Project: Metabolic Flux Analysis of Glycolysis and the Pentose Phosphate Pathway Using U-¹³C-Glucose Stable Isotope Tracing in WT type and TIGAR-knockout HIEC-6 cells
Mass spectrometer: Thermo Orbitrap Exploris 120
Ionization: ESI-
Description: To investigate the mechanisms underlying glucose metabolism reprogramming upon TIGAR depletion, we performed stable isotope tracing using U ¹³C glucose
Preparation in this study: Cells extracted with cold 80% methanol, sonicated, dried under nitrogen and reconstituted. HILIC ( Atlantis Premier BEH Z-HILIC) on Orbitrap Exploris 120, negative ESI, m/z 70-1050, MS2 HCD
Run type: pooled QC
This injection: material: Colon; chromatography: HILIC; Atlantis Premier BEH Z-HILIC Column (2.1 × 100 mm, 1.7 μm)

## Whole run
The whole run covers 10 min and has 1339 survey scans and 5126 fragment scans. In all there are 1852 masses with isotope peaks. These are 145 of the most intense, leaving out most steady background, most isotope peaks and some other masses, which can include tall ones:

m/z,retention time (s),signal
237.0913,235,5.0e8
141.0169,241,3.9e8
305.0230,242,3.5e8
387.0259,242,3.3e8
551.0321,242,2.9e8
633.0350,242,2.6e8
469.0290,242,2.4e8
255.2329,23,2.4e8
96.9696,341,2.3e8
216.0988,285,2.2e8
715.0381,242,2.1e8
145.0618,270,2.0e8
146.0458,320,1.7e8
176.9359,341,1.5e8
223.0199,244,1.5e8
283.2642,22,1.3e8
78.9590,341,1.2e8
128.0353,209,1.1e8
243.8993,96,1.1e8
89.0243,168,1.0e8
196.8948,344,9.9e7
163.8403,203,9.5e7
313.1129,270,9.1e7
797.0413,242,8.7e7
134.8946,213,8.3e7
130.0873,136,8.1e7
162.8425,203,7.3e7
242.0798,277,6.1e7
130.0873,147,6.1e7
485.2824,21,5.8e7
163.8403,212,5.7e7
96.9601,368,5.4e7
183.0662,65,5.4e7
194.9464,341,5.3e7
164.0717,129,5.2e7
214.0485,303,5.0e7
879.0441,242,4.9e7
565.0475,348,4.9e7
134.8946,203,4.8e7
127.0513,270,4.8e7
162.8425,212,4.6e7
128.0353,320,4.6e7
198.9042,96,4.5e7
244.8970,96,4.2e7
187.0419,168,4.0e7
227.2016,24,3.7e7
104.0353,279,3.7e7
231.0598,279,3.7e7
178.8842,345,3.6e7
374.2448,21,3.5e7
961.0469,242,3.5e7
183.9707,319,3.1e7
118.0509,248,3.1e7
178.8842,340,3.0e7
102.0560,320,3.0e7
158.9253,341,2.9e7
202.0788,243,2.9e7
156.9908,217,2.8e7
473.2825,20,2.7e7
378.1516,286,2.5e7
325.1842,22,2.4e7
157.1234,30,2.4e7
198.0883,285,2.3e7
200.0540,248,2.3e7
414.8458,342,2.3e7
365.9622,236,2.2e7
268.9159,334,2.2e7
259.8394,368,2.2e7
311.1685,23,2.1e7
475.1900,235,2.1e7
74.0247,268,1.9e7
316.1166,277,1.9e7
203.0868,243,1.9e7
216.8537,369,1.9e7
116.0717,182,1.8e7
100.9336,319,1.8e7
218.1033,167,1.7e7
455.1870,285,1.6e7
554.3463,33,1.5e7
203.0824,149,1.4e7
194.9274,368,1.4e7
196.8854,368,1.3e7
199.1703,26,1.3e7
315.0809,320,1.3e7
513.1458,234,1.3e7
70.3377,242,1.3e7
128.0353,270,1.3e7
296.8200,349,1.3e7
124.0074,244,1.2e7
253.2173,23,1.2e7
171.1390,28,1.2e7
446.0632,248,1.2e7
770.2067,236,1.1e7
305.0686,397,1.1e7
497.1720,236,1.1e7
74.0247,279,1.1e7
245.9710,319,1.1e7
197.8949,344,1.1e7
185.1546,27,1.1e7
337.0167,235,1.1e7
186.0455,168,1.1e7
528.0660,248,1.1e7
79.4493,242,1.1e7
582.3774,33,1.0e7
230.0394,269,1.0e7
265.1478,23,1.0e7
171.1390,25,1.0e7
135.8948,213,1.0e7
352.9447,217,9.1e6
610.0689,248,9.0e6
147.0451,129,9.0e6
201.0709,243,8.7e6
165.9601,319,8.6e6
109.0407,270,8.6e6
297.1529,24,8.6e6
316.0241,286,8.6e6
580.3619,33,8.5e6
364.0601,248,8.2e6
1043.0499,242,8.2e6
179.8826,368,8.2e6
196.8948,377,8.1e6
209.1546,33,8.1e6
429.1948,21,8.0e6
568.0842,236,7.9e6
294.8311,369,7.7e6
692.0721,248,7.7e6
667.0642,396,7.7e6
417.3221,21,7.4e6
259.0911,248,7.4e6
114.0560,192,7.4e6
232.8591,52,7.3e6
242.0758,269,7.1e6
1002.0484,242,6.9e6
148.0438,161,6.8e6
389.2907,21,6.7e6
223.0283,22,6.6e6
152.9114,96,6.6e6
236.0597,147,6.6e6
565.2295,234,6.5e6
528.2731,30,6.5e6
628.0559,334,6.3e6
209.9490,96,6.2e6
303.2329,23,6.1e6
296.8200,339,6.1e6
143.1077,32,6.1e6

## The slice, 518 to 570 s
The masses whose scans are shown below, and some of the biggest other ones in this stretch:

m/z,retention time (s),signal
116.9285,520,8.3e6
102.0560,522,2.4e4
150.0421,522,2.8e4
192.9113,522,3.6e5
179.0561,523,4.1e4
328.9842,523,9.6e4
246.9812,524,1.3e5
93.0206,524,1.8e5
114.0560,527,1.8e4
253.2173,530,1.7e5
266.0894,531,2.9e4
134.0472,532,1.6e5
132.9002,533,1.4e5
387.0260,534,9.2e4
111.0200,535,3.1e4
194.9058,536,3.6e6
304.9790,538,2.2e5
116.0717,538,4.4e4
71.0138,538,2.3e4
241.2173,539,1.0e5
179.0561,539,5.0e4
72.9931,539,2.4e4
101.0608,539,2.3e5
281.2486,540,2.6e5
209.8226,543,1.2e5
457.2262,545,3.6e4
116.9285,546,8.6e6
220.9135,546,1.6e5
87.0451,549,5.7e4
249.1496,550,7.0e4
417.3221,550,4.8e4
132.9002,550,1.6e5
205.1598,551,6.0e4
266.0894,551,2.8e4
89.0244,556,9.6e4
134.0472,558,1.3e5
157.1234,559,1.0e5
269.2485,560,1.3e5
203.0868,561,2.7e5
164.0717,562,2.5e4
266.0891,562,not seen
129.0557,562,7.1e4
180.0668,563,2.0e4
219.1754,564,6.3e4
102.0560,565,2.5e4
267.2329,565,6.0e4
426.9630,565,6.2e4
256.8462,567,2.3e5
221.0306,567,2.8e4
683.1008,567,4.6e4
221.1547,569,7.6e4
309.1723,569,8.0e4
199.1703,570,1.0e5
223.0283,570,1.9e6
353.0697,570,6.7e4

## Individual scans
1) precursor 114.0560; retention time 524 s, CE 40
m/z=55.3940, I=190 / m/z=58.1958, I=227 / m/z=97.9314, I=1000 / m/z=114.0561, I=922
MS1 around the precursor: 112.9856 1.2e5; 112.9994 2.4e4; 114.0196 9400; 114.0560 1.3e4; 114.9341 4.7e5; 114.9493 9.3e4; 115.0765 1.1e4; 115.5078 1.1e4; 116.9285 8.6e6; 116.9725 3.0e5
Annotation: Best ion formula, uncertain: C5H8NO2-. A better scan would help confirm this. Much of the strong signal is not assigned to this ion.

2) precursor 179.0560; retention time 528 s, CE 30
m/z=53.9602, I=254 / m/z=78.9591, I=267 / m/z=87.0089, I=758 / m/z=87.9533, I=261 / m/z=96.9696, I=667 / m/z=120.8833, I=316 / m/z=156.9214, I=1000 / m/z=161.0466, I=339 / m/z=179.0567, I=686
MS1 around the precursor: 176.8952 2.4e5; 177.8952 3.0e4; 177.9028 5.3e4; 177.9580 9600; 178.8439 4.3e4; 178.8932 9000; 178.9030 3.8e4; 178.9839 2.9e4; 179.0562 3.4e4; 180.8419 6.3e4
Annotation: Ion formula C6H11O6-; adduct and structure open. A better scan would help confirm this. The spectrum may be mixed.

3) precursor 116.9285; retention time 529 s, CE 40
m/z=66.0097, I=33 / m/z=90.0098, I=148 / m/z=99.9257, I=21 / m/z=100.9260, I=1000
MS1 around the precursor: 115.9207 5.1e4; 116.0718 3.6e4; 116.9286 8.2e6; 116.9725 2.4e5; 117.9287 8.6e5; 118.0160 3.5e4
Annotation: Reads as inorganic or metal-containing ion. A better scan would help confirm this.

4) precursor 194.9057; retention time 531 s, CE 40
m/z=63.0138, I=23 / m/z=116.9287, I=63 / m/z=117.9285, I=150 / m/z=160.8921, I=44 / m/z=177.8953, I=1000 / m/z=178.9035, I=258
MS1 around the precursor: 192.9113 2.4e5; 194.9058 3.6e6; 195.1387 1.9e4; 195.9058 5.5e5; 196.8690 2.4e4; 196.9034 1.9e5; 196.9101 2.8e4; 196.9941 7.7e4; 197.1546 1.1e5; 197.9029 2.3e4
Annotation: Reads as inorganic or metal-containing ion.

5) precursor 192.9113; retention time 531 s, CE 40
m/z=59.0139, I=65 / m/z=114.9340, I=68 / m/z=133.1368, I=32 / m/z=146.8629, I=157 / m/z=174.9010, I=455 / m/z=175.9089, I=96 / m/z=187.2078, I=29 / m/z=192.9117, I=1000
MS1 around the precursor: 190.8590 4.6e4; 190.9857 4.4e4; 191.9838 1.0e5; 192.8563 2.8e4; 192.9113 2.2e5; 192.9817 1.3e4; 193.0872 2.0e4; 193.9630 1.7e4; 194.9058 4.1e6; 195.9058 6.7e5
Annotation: Reads as inorganic or metal-containing ion.

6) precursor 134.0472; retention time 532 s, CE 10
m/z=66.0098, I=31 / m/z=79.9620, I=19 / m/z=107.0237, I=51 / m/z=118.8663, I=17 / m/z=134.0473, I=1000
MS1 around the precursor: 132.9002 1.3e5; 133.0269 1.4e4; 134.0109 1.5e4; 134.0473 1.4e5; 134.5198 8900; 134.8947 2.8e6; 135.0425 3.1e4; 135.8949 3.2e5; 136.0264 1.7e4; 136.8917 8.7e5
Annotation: Ion formula C5H4N5-; adduct and structure open.

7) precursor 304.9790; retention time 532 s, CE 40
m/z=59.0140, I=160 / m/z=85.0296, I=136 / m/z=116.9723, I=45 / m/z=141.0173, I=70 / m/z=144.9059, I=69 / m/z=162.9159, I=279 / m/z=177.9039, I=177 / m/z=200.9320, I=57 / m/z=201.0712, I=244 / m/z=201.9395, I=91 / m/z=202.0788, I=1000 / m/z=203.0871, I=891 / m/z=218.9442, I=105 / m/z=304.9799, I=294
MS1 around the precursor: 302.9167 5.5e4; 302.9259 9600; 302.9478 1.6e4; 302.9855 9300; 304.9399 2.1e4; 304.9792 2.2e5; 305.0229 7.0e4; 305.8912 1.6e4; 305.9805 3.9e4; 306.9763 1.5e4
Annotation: By mass alone: 85.0296 C4H5O2-, 59.0140 C2H3O2-. No confident formula. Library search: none.

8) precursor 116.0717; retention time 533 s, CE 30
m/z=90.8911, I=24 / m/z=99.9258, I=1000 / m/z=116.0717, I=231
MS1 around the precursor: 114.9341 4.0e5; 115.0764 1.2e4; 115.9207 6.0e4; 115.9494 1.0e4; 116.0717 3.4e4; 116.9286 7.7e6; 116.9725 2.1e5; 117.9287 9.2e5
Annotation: Best ion formula, uncertain: C5H10NO2-. A better scan would help confirm this. Much of the strong signal is not assigned to this ion. The spectrum may be mixed.

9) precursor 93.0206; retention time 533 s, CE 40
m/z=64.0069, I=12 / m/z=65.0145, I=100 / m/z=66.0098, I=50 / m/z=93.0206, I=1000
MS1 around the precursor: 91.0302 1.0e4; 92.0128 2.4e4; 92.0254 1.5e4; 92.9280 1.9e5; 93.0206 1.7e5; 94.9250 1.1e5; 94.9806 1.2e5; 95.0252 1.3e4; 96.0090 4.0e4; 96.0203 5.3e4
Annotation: Ion C3HN4-, likely [M-H]- of C3H2N4; structure open. The spectrum may be mixed.

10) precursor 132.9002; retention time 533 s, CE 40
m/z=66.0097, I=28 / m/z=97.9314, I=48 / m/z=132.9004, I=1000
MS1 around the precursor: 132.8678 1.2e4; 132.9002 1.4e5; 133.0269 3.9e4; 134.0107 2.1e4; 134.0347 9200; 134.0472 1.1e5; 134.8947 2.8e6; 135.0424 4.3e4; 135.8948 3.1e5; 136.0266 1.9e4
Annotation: Reads as inorganic or metal-containing ion. A better scan would help confirm this.

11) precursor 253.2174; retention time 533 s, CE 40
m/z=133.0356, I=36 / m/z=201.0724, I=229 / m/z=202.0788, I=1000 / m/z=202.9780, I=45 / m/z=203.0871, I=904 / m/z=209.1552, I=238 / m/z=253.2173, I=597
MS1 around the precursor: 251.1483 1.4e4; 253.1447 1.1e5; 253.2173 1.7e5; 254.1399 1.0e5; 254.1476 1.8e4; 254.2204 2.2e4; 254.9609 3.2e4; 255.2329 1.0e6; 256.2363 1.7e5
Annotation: Ion C16H29O2-, likely [M-H]- of C16H30O2; structure open. Much of the strong signal is not assigned to this ion.

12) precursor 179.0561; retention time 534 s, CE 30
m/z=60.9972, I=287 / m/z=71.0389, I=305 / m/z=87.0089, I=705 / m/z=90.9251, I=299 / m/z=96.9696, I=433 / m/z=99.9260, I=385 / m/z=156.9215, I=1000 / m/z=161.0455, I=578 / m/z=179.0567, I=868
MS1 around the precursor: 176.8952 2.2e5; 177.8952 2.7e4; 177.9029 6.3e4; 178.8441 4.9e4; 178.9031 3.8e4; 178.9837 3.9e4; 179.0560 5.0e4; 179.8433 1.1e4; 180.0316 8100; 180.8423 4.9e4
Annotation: Ion formula C6H11O6-; adduct and structure open. The spectrum may be mixed.

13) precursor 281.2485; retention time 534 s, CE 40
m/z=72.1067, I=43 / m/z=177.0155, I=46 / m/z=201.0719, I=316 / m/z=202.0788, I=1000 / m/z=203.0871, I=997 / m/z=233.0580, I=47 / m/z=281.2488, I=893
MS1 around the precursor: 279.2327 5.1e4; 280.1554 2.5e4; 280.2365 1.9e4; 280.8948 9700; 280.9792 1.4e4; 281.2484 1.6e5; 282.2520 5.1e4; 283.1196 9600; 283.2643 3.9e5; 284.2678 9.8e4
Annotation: Ion formula C18H33O2-; adduct and structure open. Much of the strong signal is not assigned to this ion.

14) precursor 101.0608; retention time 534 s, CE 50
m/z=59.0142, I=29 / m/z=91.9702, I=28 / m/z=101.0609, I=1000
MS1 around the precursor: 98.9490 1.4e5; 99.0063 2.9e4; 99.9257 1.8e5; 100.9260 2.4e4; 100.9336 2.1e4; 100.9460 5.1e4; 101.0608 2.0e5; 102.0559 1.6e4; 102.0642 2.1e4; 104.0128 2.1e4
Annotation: Ion C5H9O2-, likely [M-H]- of C5H10O2; structure open. A better scan would help confirm this.
Annotated peaks: 59.0142 C2H3O2- (loss of C3H6); 101.0609 C5H9O2- precursor

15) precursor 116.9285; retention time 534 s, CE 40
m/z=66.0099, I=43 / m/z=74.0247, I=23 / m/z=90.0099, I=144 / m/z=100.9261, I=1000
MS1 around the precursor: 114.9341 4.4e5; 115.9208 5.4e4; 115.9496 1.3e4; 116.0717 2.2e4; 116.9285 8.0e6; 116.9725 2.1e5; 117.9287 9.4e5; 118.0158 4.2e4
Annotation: Reads as inorganic or metal-containing ion. A better scan would help confirm this.

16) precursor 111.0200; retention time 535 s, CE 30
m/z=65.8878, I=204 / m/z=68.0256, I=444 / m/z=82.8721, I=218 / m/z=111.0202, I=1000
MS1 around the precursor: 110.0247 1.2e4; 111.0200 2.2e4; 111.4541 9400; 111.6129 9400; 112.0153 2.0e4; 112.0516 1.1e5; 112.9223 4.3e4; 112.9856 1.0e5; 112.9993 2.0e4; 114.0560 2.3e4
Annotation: Ion C4H3N2O2-, likely [M-H]- of C4H4N2O2; structure open.

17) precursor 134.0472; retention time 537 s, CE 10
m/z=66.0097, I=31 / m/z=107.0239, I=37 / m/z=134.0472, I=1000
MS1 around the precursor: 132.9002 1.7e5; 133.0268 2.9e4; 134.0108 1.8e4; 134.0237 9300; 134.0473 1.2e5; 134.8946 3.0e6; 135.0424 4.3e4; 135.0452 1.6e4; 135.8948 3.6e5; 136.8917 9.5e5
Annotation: Ion formula C5H4N5-; adduct and structure open.

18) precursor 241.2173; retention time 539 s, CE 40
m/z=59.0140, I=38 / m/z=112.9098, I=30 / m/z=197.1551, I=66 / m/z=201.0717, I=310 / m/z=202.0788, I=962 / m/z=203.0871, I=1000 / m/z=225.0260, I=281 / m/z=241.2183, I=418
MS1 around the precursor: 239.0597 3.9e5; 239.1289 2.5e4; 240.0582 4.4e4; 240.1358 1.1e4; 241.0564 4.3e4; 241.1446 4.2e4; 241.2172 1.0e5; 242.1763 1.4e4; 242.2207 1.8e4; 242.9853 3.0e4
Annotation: Ion formula C15H29O2-; adduct and structure open. Much of the strong signal is not assigned to this ion.

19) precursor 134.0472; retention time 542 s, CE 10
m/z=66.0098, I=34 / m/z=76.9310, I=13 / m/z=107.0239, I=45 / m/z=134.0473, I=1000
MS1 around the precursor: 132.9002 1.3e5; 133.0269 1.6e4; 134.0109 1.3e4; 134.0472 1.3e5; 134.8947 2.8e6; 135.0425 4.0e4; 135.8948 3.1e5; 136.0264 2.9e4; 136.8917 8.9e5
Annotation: Ion formula C5H4N5-; adduct and structure open.

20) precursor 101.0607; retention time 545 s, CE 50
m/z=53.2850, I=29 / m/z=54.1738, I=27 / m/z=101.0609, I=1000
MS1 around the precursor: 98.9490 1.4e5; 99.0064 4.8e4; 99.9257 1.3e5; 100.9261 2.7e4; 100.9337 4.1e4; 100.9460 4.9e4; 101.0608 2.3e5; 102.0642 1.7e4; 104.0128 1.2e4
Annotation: Ion formula C5H9O2-; adduct and structure open. A better scan would help confirm this.

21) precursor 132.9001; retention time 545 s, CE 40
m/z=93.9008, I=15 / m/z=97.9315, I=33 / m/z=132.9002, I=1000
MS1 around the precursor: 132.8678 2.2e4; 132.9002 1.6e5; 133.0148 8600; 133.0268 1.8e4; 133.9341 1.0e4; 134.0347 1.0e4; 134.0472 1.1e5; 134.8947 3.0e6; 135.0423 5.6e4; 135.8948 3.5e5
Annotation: Reads as inorganic or metal-containing ion. A better scan would help confirm this.

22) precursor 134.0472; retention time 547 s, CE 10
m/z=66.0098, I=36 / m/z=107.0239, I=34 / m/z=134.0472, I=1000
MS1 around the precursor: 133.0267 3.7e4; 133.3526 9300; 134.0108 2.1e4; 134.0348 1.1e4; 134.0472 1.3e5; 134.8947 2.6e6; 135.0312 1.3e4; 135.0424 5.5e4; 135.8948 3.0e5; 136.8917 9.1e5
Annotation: Ion formula C5H4N5-; adduct and structure open.

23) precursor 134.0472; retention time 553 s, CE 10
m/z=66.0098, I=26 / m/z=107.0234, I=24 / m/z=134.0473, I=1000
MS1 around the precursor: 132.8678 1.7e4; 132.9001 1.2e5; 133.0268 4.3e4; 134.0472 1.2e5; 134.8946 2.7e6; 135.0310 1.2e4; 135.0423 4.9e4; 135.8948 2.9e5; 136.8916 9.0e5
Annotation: Ion formula C5H4N5-; adduct and structure open.

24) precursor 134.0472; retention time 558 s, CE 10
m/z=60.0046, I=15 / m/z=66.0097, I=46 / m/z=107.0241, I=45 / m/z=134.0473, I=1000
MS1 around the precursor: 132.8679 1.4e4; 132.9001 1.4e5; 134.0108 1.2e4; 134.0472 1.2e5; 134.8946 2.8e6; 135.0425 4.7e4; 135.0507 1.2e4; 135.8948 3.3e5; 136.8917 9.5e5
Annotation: Ion formula C5H4N5-; adduct and structure open.

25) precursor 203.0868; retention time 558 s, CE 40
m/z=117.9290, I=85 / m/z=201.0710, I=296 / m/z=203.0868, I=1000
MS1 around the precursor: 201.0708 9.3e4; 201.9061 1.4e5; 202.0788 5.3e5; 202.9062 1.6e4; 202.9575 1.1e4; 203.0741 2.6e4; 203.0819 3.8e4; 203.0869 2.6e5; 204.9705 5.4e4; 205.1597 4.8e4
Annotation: Best ion formula, uncertain: C16H11-.

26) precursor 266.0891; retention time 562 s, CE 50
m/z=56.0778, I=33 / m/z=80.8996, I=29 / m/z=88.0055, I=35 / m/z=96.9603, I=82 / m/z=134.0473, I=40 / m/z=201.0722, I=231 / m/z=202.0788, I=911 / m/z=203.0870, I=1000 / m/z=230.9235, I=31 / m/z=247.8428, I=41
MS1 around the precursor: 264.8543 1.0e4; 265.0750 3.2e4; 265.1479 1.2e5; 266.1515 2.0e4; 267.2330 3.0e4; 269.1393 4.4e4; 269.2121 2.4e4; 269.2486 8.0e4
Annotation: Best ion formula, uncertain: C10H12N5O4-. Much of the strong signal is not assigned to this ion.

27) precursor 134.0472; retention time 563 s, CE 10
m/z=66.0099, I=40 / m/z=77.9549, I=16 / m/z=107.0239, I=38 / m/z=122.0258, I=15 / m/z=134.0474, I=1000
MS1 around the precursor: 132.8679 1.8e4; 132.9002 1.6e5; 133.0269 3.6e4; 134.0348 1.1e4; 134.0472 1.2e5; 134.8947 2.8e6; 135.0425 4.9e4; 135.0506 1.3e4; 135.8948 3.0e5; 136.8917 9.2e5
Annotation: Ion formula C5H4N5-; adduct and structure open.

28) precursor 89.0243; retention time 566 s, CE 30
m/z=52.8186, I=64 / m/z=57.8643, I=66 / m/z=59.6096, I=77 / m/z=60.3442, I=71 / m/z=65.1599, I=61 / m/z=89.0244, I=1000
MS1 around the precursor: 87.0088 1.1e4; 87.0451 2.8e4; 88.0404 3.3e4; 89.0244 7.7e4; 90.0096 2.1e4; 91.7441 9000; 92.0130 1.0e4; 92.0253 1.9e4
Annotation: Best ion formula, uncertain: C3H5O3-. A better scan would help confirm this.

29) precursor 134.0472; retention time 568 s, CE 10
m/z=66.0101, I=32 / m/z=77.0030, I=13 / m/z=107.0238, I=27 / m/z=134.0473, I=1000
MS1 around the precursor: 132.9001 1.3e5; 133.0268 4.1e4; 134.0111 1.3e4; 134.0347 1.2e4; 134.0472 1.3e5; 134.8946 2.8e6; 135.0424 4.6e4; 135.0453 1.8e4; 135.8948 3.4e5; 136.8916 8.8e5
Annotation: Ion formula C5H4N5-; adduct and structure open.

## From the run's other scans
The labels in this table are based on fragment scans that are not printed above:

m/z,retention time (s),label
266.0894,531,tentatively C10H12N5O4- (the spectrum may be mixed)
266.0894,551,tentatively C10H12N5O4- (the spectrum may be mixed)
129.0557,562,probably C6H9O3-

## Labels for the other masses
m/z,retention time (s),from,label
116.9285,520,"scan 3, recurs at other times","probably an inorganic or metal-containing ion (perhaps background, or a peak's tail)"
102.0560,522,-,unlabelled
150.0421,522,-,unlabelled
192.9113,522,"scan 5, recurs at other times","probably an inorganic or metal-containing ion (perhaps background, or a peak's tail)"
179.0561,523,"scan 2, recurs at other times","probably C6H11O6- (the spectrum may be mixed) (perhaps background, or a peak's tail)"
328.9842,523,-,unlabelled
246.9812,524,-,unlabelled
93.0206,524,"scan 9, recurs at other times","probably C3H2N4 [M-H]- (the spectrum may be mixed) (perhaps background, or a peak's tail)"
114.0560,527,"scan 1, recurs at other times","tentatively C5H8NO2- (the spectrum may be mixed) (perhaps background, or a peak's tail)"
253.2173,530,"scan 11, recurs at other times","probably C16H30O2 [M-H]- (the spectrum may be mixed) (perhaps background, or a peak's tail)"
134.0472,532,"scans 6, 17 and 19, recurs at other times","C5H4N5- (perhaps background, or a peak's tail)"
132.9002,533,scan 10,probably an inorganic or metal-containing ion
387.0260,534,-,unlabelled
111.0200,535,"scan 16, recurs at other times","probably C4H4N2O2 [M-H]- (perhaps background, or a peak's tail)"
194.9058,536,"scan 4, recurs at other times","probably an inorganic or metal-containing ion (perhaps background, or a peak's tail)"
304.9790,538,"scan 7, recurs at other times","unlabelled (perhaps background, or a peak's tail)"
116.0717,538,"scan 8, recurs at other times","tentatively C5H10NO2- (the spectrum may be mixed) (perhaps background, or a peak's tail)"
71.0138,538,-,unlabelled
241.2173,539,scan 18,probably C15H29O2- (the spectrum may be mixed)
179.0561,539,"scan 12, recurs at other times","probably C6H11O6- (the spectrum may be mixed) (perhaps background, or a peak's tail)"
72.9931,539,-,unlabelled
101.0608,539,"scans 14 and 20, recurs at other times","probably C5H10O2 [M-H]- (perhaps background, or a peak's tail)"
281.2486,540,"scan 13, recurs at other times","probably C18H33O2- (the spectrum may be mixed) (perhaps background, or a peak's tail)"
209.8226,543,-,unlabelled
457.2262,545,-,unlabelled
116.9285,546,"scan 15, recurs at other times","probably an inorganic or metal-containing ion (perhaps background, or a peak's tail)"
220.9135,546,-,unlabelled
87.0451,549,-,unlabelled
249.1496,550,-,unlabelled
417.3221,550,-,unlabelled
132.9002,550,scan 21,probably an inorganic or metal-containing ion
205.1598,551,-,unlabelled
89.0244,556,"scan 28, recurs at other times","tentatively C3H5O3- (perhaps background, or a peak's tail)"
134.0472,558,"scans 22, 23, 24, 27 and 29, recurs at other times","C5H4N5- (perhaps background, or a peak's tail)"
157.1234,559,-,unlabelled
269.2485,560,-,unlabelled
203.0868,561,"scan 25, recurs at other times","tentatively C16H11- (perhaps background, or a peak's tail)"
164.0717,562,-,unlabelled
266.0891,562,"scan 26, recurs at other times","tentatively C10H12N5O4- (the spectrum may be mixed) (not in the survey scan, so doubtful) (perhaps background, or a peak's tail)"
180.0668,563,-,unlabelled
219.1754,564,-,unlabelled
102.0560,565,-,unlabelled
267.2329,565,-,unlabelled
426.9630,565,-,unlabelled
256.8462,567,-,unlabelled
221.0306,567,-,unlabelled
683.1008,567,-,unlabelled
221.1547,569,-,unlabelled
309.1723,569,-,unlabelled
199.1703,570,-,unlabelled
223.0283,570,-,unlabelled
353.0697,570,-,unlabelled